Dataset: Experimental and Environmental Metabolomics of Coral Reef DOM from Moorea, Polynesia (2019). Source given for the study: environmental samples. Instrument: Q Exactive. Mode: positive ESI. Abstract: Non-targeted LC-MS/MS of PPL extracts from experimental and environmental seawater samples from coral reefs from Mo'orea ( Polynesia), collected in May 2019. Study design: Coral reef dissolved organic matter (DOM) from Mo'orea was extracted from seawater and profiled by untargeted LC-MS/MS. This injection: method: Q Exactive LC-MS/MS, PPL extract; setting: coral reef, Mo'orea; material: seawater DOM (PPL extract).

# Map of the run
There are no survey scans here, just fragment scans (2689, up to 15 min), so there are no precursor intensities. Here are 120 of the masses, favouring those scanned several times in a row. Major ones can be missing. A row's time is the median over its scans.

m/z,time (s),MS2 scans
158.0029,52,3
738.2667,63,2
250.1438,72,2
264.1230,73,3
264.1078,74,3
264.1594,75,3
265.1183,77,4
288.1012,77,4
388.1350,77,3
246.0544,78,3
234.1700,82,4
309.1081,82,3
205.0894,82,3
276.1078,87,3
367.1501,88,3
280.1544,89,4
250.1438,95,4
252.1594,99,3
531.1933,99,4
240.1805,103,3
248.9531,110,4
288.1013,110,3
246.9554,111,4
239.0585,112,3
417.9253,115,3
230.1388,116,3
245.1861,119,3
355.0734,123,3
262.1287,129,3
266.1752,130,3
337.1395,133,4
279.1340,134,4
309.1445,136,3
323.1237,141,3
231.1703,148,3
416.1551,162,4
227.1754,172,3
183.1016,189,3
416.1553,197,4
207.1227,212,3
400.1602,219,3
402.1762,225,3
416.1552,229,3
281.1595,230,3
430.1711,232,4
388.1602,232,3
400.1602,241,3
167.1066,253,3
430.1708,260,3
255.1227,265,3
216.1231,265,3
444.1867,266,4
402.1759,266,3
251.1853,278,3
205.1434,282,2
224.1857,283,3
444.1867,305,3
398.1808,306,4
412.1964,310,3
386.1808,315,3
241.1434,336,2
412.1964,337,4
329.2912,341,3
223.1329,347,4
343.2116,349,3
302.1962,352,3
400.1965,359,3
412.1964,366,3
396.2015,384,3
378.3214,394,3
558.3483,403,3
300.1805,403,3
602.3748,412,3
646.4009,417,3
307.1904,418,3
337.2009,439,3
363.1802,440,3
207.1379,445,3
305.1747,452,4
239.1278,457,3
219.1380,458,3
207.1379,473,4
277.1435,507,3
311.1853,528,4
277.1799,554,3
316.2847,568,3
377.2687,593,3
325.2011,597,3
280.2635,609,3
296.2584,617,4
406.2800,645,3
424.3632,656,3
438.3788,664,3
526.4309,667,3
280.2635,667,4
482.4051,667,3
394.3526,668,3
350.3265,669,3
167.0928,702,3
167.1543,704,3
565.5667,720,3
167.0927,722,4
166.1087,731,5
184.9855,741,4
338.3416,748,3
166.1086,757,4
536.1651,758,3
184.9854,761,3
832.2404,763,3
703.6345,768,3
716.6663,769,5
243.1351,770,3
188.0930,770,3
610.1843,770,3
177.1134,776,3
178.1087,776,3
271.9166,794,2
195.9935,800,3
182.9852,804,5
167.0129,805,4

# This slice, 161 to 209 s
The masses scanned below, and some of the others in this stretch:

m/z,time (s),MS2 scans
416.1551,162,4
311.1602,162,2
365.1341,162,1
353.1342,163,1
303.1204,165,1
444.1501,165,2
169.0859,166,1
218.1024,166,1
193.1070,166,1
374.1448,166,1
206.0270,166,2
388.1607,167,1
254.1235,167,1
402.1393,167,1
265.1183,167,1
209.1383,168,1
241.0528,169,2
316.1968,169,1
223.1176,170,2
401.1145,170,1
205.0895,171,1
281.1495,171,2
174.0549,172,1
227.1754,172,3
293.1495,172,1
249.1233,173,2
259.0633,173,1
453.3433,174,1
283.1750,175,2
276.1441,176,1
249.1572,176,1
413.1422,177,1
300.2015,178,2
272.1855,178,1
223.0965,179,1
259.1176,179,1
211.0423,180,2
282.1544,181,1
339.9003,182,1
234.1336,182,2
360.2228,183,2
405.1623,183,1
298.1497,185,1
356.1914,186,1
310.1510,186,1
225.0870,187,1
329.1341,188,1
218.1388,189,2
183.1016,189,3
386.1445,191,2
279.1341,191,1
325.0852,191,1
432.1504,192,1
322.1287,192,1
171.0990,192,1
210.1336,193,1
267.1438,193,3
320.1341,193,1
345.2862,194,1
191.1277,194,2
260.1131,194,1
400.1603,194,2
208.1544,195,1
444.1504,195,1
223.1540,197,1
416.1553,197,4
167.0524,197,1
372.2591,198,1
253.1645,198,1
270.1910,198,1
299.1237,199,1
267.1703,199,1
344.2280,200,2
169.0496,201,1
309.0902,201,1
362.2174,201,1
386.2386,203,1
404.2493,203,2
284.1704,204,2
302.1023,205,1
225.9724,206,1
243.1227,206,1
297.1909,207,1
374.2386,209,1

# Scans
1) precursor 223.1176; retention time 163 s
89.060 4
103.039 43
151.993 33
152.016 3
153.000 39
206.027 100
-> Composition C9H19O6+; not identified further. A better scan would help confirm this. Much of the strong signal is not assigned to this ion.

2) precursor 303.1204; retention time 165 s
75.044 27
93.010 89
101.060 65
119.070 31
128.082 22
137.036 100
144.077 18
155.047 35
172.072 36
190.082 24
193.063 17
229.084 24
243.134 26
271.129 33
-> Composition C15H20NaO5+; not identified further. Another ion of the same compound would help confirm this.

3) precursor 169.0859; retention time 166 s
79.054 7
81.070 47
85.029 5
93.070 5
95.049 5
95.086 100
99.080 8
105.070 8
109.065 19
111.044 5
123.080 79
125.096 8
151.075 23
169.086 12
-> Composition C9H13O3+; not identified further.

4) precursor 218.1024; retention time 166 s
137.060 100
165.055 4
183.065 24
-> Best ion formula, uncertain: C9H16NO5+. Possibly formed in the source.

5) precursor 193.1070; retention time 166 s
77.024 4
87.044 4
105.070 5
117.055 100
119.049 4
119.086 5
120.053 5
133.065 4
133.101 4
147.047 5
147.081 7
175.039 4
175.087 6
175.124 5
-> C8H17O5+; most likely C8H16O5 as [M+H]+. No structure assigned.
Structure candidates for C8H16O5 [M+H]+, most likely first: 2-(2-methoxyethoxy)ethyl 2-methoxyacetate, COCCOCCOC(=O)COC: 0.08; 2-(2-methoxyethoxy)ethyl 2-hydroxypropanoate, COCCOCCOC(=O)C(C)O: 0.04; not listed: 0.88

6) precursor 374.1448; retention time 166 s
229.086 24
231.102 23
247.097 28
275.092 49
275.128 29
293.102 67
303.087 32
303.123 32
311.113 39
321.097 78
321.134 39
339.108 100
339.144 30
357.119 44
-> C16H24NO9+; most likely C16H20O9 as [M+NH4]+. No structure assigned.

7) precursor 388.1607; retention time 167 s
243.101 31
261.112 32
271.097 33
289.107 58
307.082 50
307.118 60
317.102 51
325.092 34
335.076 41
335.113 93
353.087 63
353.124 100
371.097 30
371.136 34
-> Fragment formulas: 353.124 C17H21O8+, 335.113 C17H19O7+, 307.118 C16H19O6+. C17H26NO9+; most likely C17H22O9 as [M+NH4]+. No structure assigned.

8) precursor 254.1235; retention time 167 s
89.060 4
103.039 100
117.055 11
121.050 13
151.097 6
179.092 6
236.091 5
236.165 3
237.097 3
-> C9H20NO7+; most likely C9H16O7 as [M+NH4]+. No structure assigned. Likely class: Carboxylic acids and derivatives.

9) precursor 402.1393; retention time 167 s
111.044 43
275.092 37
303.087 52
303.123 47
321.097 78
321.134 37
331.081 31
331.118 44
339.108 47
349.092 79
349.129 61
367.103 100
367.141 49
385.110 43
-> Assigned ions: 367.103 C17H19O9+, 349.092 C17H17O8+, 321.097 C16H17O7+. C17H24NO10+; most likely C17H20O10 as [M+NH4]+. No structure assigned.

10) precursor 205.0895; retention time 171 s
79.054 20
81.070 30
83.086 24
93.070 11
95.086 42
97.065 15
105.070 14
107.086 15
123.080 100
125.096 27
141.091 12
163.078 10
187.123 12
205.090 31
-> Fragment formulas: 125.096 C8H13O+, 123.080 C8H11O+, 95.086 C7H11+, 81.070 C6H9+. Best ion formula, uncertain: C9H17O3S+.

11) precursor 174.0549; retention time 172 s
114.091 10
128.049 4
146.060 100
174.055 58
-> C10H8NO2+; most likely C10H7NO2 as [M+H]+. No structure assigned.
Structure candidates for C10H7NO2 [M+H]+, most likely first: 2-quinolinecarboxylic acid, O=C(O)c1ccc2ccccc2n1: 0.26; not listed: 0.74

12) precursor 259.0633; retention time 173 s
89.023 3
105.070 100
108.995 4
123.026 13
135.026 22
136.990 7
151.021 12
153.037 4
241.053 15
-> C11H15O5S+; most likely C11H14O5S as [M+H]+. No structure assigned. Likely class: Benzene and substituted derivatives.

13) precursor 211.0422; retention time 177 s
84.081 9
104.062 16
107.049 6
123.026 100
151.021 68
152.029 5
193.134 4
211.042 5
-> Composition C10H11O3S+; not identified further.

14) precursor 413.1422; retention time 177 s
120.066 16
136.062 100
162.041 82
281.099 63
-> Losses: C5H8O4 (an anhydropentose) to 281.099. Diagnostic: 136.062 protonated adenine. N6-Threonylcarbamoyladenosine, C15H20N6O8, [M+H]+, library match (level 2). SMILES O1C(CO)C(O)C(O)C1n1cnc2c(NC(=O)NC(C(=O)O)C(C)O)ncnc21

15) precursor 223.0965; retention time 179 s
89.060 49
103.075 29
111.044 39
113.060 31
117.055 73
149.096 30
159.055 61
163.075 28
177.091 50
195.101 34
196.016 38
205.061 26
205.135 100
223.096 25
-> Neutral losses: CO to 195.101, CH2O2 to 177.091, C2H4O2 to 163.075, C2H2O3 to 149.096. C12H15O4+; most likely C12H14O4 as [M+H]+. No structure assigned.

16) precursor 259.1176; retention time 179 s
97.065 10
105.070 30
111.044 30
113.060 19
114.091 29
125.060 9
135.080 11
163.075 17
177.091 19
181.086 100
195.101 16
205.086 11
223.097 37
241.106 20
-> C12H19O6+; most likely C12H18O6 as [M+H]+. No structure assigned.

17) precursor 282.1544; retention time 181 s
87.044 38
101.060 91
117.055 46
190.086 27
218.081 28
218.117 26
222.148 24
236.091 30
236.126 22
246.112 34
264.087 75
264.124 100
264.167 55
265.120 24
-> Composition C11H24NO7+; not identified further. A better scan would help confirm this.

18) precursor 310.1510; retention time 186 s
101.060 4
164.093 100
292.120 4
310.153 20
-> Composition C13H20N5O4+; not identified further.

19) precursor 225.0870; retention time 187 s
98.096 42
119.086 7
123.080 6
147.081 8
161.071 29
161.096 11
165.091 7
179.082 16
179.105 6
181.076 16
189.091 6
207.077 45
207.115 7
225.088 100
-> C10H13N2O4+; most likely C10H12N2O4 as [M+H]+. No structure assigned.
Structure candidates for C10H12N2O4 [M+H]+, most likely first: 3-[5-(2-carboxyethyl)pyrazin-2-yl]propanoic acid, O=C(O)CCc1cnc(CCC(=O)O)cn1: 0.18; not listed: 0.82

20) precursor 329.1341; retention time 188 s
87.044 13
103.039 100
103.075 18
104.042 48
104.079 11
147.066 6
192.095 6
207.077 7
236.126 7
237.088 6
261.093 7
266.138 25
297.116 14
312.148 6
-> Small ions: 147.066 C7H7N4+, 103.075 C5H11O2+, 103.039 C4H7O3+, 87.044 C4H7O2+.

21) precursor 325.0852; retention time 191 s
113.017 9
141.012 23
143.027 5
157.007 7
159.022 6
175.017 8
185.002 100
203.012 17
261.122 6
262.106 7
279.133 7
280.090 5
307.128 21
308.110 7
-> Best ion formula, uncertain: C14H17N2O5S+.

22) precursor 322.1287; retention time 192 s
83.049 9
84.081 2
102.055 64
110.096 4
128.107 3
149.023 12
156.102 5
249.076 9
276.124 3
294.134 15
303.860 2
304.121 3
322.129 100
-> Assigned ions: 294.134 C15H20NO5+, 149.023 C8H5O3+, 102.055 C4H8NO2+, 83.049 C5H7O+. Composition C16H20NO6+; not identified further.

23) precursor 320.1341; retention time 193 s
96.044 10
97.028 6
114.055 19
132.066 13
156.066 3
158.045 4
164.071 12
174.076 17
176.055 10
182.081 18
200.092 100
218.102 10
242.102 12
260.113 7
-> Composition C13H22NO8+; not identified further.

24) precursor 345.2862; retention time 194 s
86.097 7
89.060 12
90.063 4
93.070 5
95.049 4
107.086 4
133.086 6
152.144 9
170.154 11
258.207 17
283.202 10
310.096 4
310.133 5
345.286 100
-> Best ion formula, uncertain: C17H37N4O3+. Another ion of the same compound would help confirm this.

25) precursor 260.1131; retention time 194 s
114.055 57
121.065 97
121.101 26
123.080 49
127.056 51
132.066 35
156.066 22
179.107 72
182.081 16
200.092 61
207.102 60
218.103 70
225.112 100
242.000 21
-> Neutral losses: C2H2O to 218.103, C2H4O2 to 200.092, C6H10O4 to 114.055. Small ions: 156.066 C7H10NO3+, 132.066 C5H10NO3+, 123.080 C8H11O+, 121.065 C8H9O+, 114.055 C5H8NO2+.

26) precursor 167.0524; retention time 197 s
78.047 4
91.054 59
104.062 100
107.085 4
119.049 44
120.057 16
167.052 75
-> Assigned ions: 119.049 C8H7O+, 91.054 C7H7+. Composition C9H11OS+; not identified further. Likely class: Benzene and substituted derivatives.

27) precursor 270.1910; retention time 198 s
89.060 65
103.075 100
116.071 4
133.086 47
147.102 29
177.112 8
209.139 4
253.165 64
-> 2,5,8,11,14-Pentaoxahexadecan-16-ol, COCCOCCOCCOCCOCCO; C11H24O6, [M+NH4]+. No standard was run. Likely class: Organooxygen compounds.
Structure candidates for C11H24O6 [M+NH4]+, most likely first: 2,5,8,11,14-Pentaoxahexadecan-16-ol, COCCOCCOCCOCCOCCO: 0.95; not listed: 0.05

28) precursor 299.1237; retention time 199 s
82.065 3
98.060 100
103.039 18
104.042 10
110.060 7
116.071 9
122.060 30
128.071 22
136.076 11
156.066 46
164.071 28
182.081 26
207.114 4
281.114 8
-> Assigned ions: 156.066 C7H10NO3+, 122.060 C7H8NO+, 98.060 C5H8NO+. Composition C13H19N2O6+; not identified further.

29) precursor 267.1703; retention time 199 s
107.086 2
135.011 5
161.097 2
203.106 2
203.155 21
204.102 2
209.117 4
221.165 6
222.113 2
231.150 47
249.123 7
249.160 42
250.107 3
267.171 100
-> C14H23N2O3+; most likely C14H22N2O3 as [M+H]+. No structure assigned.

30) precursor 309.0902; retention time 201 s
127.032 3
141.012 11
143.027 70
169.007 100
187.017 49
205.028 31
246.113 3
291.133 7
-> Fragment formulas: 187.017 C6H7N2O3S+, 169.007 C6H5N2O2S+, 143.027 C5H7N2OS+. C14H17N2O4S+; most likely C14H16N2O4S as [M+H]+. No structure assigned.

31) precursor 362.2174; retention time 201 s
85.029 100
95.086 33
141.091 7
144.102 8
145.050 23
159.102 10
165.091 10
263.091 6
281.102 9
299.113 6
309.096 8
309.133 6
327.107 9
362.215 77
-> Small ions: 159.102 C8H15O3+, 145.050 C6H9O4+, 144.102 C7H14NO2+, 95.086 C7H11+, 85.029 C4H5O2+. Candidate ion formulas, none certain: C17H32NO7+ 0.46.

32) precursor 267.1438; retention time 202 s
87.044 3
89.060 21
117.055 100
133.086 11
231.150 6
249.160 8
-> Fragments: 133.086 C6H13O3+, 117.055 C5H9O3+, 89.060 C4H9O2+. C11H23O7+; most likely C11H22O7 as [M+H]+. No structure assigned. Likely class: Carboxylic acids and derivatives.
Structure candidates for C11H22O7 [M+H]+, most likely first: COC(=O)COCCOCCOCCOCCO: 0.22; not listed: 0.78

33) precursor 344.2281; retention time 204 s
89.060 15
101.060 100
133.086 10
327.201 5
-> Tentatively heptaethylene glycol, OCCOCCOCCOCCOCCOCCOCCO or a related isomer (C14H30O8, [M+NH4]+). Likely class: Organooxygen compounds.
Structure candidates for C14H30O8 [M+NH4]+, most likely first: heptaethylene glycol, OCCOCCOCCOCCOCCOCCOCCO: 0.43; not listed: 0.57

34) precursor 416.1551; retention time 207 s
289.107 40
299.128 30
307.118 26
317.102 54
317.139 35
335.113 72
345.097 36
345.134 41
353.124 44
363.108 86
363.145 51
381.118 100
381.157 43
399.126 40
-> Assigned product ions: 381.118 C18H21O9+, 363.108 C18H19O8+, 335.113 C17H19O7+. C18H26NO10+; most likely C18H22O10 as [M+NH4]+. No structure assigned.

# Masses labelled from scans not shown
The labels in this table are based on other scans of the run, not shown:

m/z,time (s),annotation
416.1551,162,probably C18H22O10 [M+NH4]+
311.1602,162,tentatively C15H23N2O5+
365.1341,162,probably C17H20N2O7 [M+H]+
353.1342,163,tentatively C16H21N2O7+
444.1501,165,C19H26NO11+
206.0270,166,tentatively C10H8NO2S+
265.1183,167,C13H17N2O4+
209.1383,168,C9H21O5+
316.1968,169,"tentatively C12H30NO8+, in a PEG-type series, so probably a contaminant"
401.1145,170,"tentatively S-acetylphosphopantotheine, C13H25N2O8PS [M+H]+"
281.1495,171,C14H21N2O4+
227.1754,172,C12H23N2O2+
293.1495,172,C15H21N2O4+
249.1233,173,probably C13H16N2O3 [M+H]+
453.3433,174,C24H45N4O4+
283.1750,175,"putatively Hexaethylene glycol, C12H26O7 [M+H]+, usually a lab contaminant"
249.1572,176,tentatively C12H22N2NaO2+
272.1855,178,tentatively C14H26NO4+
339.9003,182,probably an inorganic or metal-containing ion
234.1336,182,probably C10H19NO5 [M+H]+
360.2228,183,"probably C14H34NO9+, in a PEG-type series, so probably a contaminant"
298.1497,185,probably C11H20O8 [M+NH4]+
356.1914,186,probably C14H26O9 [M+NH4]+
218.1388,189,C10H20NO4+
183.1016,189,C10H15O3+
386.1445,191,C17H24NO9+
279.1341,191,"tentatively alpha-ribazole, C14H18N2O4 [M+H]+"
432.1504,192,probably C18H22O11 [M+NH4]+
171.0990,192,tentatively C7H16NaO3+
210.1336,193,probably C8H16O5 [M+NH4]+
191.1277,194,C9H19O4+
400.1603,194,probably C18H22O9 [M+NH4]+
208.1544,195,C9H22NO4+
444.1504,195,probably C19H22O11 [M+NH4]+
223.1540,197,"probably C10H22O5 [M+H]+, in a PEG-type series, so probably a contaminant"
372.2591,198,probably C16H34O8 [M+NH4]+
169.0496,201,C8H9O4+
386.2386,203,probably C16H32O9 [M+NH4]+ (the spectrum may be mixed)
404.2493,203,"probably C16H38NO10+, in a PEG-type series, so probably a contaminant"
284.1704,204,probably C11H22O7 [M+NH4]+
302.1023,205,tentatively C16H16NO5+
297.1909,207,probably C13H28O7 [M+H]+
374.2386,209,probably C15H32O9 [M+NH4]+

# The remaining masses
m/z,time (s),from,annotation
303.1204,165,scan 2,probably C15H20NaO5+
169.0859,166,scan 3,C9H13O3+
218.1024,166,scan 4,tentatively C9H16NO5+
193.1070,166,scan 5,probably C8H16O5 [M+H]+
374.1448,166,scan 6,probably C16H20O9 [M+NH4]+
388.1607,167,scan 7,probably C17H22O9 [M+NH4]+
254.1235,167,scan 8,probably C9H16O7 [M+NH4]+
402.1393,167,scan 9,probably C17H20O10 [M+NH4]+
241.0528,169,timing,probably [M+H-H2O]+ of the molecule that gives 259.0633 (C11H14O5S)
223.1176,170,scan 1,probably C9H19O6+ (the spectrum may be mixed)
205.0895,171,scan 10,tentatively C9H17O3S+
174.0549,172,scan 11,probably C10H7NO2 [M+H]+
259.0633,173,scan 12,probably C11H14O5S [M+H]+
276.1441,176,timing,probably [M+NH4]+ of the molecule that gives 259.1176 (C12H18O6)
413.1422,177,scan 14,"putatively N6-Threonylcarbamoyladenosine, C15H20N6O8 [M+H]+"
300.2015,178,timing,"probably [M+NH4]+ of the molecule that gives 283.1750 (putatively Hexaethylene glycol), usually a lab contaminant"
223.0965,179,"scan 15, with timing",probably [M+H-2H2O]+ of the molecule that gives 259.1176 (C12H18O6)
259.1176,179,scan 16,probably C12H18O6 [M+H]+
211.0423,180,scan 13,C10H11O3S+
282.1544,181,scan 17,probably C11H24NO7+
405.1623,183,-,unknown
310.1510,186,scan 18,C13H20N5O4+
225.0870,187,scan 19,probably C10H12N2O4 [M+H]+
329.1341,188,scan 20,unknown
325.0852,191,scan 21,tentatively C14H17N2O5S+
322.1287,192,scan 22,C16H20NO6+
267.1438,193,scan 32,probably C11H22O7 [M+H]+
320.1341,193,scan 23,C13H22NO8+
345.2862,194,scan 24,tentatively C17H37N4O3+
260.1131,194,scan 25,unknown
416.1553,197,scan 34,probably C18H22O10 [M+NH4]+
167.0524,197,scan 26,C9H11OS+
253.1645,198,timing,"probably [M+H]+ of the molecule that gives 270.1910 (2,5,8,11,14-Pentaoxahexadecan-16-ol), usually a lab contaminant"
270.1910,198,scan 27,"2,5,8,11,14-Pentaoxahexadecan-16-ol, C11H24O6 [M+NH4]+, usually a lab contaminant"
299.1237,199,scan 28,C13H19N2O6+
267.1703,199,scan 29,probably C14H22N2O3 [M+H]+
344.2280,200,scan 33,"tentatively heptaethylene glycol or an isomer, C14H30O8 [M+NH4]+, usually a lab contaminant"
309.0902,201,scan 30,probably C14H16N2O4S [M+H]+
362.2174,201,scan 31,unknown
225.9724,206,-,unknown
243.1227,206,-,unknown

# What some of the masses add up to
- At 173 s, 2 masses probably come from one molecule, C11H14O5S: 259.0633 [M+H]+ and 241.0528 [M+H-H2O]+.
- At 175 s, 2 masses probably come from one molecule, putatively Hexaethylene glycol (C12H26O7), usually a lab contaminant: 283.1750 [M+H]+ and 300.2015 [M+NH4]+.
- At 179 s, 3 masses probably come from one molecule, C12H18O6: 259.1176 [M+H]+, 276.1441 [M+NH4]+ and 223.0965 [M+H-2H2O]+.
- At 198 s, 2 masses probably come from one molecule, 2,5,8,11,14-Pentaoxahexadecan-16-ol (C11H24O6), usually a lab contaminant: 270.1910 [M+NH4]+ and 253.1645 [M+H]+.